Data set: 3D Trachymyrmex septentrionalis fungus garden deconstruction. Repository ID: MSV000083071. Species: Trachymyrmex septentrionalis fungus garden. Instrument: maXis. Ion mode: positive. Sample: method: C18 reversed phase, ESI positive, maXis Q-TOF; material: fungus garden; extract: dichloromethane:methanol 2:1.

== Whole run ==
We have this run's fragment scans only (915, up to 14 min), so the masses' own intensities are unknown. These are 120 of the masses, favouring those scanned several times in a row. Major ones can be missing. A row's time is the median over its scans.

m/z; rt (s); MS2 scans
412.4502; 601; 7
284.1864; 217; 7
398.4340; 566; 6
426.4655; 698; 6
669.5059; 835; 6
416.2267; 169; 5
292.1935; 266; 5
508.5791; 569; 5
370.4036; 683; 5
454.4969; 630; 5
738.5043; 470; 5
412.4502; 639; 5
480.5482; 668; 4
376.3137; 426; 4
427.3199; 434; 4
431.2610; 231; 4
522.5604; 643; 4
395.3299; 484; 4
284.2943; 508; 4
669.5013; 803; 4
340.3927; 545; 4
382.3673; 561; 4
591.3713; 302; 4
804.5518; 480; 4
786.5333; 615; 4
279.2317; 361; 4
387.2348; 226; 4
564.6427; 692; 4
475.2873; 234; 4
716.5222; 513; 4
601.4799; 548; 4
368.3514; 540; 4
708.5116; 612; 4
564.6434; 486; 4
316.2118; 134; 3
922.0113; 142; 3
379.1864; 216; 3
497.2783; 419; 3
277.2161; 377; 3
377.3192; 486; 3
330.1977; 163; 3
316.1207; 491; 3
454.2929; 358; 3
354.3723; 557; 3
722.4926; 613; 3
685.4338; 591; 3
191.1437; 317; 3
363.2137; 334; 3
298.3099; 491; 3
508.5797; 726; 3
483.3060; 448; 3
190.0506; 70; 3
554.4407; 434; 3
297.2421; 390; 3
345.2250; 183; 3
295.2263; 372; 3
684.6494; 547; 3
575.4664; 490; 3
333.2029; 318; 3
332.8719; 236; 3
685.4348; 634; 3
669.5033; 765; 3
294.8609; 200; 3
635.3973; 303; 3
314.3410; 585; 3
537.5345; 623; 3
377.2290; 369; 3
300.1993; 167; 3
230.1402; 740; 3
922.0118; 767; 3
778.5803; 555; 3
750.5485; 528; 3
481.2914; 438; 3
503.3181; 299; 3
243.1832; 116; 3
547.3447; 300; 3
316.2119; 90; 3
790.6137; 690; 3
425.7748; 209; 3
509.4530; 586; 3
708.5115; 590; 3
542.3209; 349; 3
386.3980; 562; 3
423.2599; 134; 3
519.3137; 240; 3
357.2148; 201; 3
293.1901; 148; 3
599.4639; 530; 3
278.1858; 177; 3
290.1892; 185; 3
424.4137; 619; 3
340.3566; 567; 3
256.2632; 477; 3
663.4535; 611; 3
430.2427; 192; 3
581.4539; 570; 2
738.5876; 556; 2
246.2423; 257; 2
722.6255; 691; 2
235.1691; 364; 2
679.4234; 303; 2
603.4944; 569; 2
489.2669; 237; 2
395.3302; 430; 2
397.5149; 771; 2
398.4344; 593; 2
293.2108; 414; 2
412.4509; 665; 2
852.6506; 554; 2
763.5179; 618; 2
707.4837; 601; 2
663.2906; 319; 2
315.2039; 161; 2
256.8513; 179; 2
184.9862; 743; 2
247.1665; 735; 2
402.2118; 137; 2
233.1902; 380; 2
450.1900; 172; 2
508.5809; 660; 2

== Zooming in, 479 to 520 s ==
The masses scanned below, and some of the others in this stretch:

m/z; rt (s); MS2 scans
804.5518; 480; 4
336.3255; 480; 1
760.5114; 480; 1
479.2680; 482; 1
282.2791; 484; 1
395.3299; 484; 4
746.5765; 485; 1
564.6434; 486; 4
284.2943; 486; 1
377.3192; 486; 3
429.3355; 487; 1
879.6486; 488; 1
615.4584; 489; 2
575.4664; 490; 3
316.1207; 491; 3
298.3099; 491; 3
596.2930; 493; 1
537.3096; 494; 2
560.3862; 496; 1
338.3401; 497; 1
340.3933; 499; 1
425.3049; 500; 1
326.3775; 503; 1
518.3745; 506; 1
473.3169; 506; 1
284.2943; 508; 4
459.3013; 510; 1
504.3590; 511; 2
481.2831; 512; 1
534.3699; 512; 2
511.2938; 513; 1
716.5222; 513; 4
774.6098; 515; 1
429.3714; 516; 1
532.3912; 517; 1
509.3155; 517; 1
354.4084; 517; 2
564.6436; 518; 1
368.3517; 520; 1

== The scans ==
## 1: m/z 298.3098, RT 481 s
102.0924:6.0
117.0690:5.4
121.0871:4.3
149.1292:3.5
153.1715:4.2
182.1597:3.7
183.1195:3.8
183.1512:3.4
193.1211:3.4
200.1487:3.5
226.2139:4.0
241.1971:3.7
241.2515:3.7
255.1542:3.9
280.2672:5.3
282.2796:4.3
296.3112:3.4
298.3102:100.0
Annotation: Fragment formulas: 282.2796 C18H36NO+, 102.0924 C5H12NO+. Tentative composition C19H40NO+.

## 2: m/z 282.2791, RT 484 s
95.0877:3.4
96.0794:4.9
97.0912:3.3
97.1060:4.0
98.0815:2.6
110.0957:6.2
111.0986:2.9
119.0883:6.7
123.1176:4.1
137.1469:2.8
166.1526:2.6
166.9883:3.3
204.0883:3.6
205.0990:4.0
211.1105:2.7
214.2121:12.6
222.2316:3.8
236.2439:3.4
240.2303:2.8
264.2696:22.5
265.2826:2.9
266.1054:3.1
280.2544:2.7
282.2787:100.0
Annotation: Ion formula C18H36NO+; adduct and structure open.

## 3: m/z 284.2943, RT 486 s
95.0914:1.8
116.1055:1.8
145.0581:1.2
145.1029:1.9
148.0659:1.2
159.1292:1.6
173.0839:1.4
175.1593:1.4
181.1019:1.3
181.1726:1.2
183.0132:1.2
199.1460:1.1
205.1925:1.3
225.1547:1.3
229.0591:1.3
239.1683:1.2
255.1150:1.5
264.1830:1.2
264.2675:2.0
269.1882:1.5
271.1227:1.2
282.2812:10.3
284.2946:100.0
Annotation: Ion formula C18H38NO+; adduct and structure open.

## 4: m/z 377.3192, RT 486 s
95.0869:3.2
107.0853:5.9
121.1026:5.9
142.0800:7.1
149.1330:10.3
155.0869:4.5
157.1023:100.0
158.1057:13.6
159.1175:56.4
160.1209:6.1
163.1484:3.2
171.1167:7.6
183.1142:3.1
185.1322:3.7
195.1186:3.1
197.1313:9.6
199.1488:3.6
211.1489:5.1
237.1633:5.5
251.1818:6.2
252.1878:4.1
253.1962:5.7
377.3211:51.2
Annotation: Fragment formulas: 171.1167 C13H15+, 159.1175 C12H15+, 157.1023 C12H13+, 149.1330 C11H17+. Tentative composition C28H41+.

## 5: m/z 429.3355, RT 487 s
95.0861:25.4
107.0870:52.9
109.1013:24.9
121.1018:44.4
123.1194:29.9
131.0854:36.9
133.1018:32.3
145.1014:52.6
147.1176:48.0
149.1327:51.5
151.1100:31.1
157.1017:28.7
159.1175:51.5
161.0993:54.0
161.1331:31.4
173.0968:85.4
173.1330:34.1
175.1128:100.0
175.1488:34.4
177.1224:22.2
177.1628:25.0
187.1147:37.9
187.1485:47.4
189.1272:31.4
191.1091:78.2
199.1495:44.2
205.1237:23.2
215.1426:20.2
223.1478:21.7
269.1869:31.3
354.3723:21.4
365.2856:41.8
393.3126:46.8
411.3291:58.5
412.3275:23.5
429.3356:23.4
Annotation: Fragment formulas: 411.3291 C28H43O2+, 175.1128 C12H15O+, 173.0968 C12H13O+, 149.1327 C11H17+, 145.1014 C11H13+, 107.0870 C8H11+. C28H45O3+; most likely C28H44O3 as [M+H]+. No structure assigned. Class: Steroids and steroid derivatives.
Candidates for C28H44O3 [M+H]+, with the chance of each: Ergosterol peroxide, CC(C)C(C)C=CC(C)C1CCC2C1(C)CCC1C23C=CC2(CC(O)CCC12C)OO3 (30%) | CC(C)CC=CC(C)C1CCC2C1(C)CCC1C23C=CC2(CC(C)(O)CCC12C)OO3 (9%) | CC(C)C(C)C=CC(C)C1CCC2(C)C1CCC1C3(C)CCC(O)CC34C=CC12OO4 (4%) | something else (57%)

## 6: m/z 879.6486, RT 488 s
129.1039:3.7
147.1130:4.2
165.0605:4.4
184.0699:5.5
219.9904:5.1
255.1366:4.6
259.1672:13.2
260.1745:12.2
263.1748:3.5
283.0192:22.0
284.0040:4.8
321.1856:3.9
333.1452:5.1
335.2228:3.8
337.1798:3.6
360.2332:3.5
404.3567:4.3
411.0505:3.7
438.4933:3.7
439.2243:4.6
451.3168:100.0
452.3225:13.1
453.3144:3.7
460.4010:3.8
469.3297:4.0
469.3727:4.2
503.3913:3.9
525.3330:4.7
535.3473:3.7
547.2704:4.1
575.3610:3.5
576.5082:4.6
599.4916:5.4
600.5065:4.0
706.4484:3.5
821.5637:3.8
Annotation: Elutes with scan 5, and together they fit one molecule, C28H44O3, as [M+H]+ there and [2M+Na]+ here. [2M+Na]+ of C28H44O3; best candidate, uncertain: Ergosterol peroxide, CC(C)C(C)C=CC(C)C1CCC2C1(C)CCC1C23C=CC2(CC(O)CCC12C)OO3. Another ion of the same compound would help confirm this.

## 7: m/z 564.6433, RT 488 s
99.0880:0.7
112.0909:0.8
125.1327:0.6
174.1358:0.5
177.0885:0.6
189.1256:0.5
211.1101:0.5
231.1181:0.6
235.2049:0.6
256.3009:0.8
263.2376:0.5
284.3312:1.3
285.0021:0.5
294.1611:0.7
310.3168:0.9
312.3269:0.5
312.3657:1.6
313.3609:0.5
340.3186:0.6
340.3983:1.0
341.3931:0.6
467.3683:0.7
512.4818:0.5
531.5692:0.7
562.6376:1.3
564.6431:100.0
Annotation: Peaks explained: 312.3657 C21H46N+, 284.3312 C19H42N+, 256.3009 C17H38N+, 125.1327 C9H17+. Ion formula C39H82N+; adduct and structure open.

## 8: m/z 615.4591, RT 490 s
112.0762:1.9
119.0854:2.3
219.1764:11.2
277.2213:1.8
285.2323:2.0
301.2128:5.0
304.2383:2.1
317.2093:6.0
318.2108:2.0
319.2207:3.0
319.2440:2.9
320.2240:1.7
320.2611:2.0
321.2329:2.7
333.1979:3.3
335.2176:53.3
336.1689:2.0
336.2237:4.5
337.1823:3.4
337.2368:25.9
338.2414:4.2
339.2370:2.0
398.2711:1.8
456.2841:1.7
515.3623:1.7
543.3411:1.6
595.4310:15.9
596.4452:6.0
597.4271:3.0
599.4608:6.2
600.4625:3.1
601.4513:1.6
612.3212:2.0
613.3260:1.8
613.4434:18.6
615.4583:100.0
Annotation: Tentative composition C36H64NaO6+. A better scan would help confirm this.

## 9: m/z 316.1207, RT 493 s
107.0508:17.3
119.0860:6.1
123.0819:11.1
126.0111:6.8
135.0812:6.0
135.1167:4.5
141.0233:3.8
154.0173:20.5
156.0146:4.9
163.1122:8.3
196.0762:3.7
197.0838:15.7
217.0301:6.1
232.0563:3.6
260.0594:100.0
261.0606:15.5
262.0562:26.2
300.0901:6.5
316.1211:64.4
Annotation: Fragments: 260.0594 C13H11ClN3O+, 197.0838 C10H14ClN2+, 154.0173 C6H5ClN3+. [M+H]+ of C17H18ClN3O, probably Bumetrizole, Cc1cc(-n2nc3ccc(Cl)cc3n2)c(O)c(C(C)(C)C)c1. Class: Azoles.
Candidates for C17H18ClN3O [M+H]+, with the chance of each: Bumetrizole, Cc1cc(-n2nc3ccc(Cl)cc3n2)c(O)c(C(C)(C)C)c1 (89%) | something else (11%)

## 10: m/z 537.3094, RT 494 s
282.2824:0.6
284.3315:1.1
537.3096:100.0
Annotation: Tentative composition C31H47NaO4P+. Another ion of the same compound would help confirm this.

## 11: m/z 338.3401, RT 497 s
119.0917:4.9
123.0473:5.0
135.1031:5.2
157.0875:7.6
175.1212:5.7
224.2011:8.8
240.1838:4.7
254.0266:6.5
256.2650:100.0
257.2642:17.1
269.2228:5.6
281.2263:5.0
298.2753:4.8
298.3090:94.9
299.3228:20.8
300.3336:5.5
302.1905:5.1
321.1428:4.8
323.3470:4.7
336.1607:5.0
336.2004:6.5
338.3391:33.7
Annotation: Ion formula C22H44NO+; adduct and structure open. A better scan would help confirm this.

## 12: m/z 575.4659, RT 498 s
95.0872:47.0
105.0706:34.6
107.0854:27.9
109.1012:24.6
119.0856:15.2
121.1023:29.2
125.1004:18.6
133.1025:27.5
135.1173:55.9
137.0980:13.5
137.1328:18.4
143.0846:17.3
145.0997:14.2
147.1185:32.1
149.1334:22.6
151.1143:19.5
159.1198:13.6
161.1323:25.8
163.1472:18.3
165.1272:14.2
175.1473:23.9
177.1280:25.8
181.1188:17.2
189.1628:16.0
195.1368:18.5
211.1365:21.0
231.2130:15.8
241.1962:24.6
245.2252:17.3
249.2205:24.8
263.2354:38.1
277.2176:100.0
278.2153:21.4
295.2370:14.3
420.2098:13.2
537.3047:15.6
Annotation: Tentative composition C36H63O5+. A better scan would help confirm this.

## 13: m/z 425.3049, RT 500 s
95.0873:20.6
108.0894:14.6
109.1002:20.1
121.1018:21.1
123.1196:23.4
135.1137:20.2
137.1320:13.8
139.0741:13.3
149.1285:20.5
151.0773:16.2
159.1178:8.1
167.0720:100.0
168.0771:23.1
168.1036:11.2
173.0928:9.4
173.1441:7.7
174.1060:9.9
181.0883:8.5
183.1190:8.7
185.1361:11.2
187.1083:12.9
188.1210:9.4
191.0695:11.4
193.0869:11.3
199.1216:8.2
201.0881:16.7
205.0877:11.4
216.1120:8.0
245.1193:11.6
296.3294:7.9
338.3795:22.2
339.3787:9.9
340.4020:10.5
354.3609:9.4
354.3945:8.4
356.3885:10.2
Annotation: Fragment formulas: 167.0720 C9H11O3+, 121.1018 C9H13+. Tentative composition C28H41O3+.

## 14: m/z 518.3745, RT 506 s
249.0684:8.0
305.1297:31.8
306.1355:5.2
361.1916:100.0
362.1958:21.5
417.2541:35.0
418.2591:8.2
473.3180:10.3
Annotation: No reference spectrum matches. Tentative formulas, best first: C31H53NO3P+, score 0.11. Mass differences fit C2H7N to 473.3180.

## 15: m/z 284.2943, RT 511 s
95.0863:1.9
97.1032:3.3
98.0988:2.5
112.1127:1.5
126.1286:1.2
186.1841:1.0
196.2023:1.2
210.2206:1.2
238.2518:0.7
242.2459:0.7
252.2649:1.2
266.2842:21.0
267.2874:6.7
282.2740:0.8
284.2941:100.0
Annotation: C18H38NO+; most likely C18H37NO as [M+H]+. No structure assigned. A better scan would help confirm this.

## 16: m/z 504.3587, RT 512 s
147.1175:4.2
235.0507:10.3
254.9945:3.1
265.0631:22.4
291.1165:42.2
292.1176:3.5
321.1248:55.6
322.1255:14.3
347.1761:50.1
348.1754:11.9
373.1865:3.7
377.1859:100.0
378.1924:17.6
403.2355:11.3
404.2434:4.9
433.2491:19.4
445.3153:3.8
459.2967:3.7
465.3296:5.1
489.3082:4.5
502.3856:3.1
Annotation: Tentative composition C30H51NO3P+. Some main peaks are unassigned, so the spectrum may be mixed.

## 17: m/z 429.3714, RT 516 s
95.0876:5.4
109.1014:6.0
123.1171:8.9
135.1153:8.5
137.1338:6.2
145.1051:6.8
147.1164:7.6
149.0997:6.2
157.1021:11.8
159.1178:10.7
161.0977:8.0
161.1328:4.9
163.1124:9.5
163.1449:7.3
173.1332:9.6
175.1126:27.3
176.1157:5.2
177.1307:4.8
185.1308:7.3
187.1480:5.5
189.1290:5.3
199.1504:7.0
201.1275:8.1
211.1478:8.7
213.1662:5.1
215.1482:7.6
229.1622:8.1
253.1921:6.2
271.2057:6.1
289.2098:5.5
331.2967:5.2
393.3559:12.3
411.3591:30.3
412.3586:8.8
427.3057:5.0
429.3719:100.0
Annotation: C29H49O2+; most likely C29H48O2 as [M+H]+. No structure assigned.

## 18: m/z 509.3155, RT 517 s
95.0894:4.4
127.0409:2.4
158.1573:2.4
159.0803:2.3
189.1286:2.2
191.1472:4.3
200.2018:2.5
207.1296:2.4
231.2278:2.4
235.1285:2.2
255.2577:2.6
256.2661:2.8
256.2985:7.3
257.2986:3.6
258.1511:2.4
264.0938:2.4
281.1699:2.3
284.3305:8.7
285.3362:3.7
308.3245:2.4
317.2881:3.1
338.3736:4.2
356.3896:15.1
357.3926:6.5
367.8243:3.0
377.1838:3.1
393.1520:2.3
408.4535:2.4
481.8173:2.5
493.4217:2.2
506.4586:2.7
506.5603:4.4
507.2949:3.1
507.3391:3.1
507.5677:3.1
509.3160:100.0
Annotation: Tentative composition C30H47NaO3P+. Another ion of the same compound would help confirm this.

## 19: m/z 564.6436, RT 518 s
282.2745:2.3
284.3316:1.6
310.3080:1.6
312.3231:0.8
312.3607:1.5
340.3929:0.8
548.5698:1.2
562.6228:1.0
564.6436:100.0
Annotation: Tentative composition C39H82N+. A better scan would help confirm this.

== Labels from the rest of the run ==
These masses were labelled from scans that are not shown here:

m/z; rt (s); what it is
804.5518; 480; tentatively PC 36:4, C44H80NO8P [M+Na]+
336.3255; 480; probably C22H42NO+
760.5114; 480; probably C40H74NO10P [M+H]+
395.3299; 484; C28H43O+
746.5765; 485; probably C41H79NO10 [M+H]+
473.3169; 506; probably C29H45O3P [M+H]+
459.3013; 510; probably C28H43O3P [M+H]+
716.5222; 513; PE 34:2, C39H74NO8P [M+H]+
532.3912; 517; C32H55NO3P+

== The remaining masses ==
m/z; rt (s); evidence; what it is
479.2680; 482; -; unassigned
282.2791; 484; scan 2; probably C18H36NO+
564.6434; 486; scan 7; probably C39H82N+
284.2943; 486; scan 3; probably C18H38NO+
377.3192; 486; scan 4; tentatively C28H41+
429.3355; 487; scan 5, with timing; probably [M+H]+ of the molecule that gives 879.6486 (tentatively Ergosterol peroxide)
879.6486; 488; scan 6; tentatively Ergosterol peroxide, C28H44O3 [2M+Na]+
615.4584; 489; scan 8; tentatively C36H64NaO6+
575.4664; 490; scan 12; tentatively C36H63O5+
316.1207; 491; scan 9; likely Bumetrizole, C17H18ClN3O [M+H]+, usually a lab contaminant
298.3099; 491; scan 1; tentatively C19H40NO+
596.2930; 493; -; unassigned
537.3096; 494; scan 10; tentatively C31H47NaO4P+
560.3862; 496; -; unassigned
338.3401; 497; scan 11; probably C22H44NO+
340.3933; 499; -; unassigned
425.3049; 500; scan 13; tentatively C28H41O3+
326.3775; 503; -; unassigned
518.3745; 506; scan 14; unassigned
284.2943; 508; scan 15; probably C18H37NO [M+H]+
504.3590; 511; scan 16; tentatively C30H51NO3P+ (the spectrum may be mixed)
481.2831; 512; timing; probably [M+Na]+ of the molecule that gives 459.3013 (C28H43O3P)
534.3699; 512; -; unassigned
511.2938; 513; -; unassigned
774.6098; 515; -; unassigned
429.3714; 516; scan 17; probably C29H48O2 [M+H]+
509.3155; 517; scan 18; tentatively C30H47NaO3P+
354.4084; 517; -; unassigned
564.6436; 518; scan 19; tentatively C39H82N+
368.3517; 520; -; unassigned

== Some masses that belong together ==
- At 488 s, 2 masses probably come from one molecule, tentatively Ergosterol peroxide (C28H44O3): 879.6486 [2M+Na]+ and 429.3355 [M+H]+.
- At 510 s, 2 masses probably come from one molecule, C28H43O3P: 459.3013 [M+H]+ and 481.2831 [M+Na]+.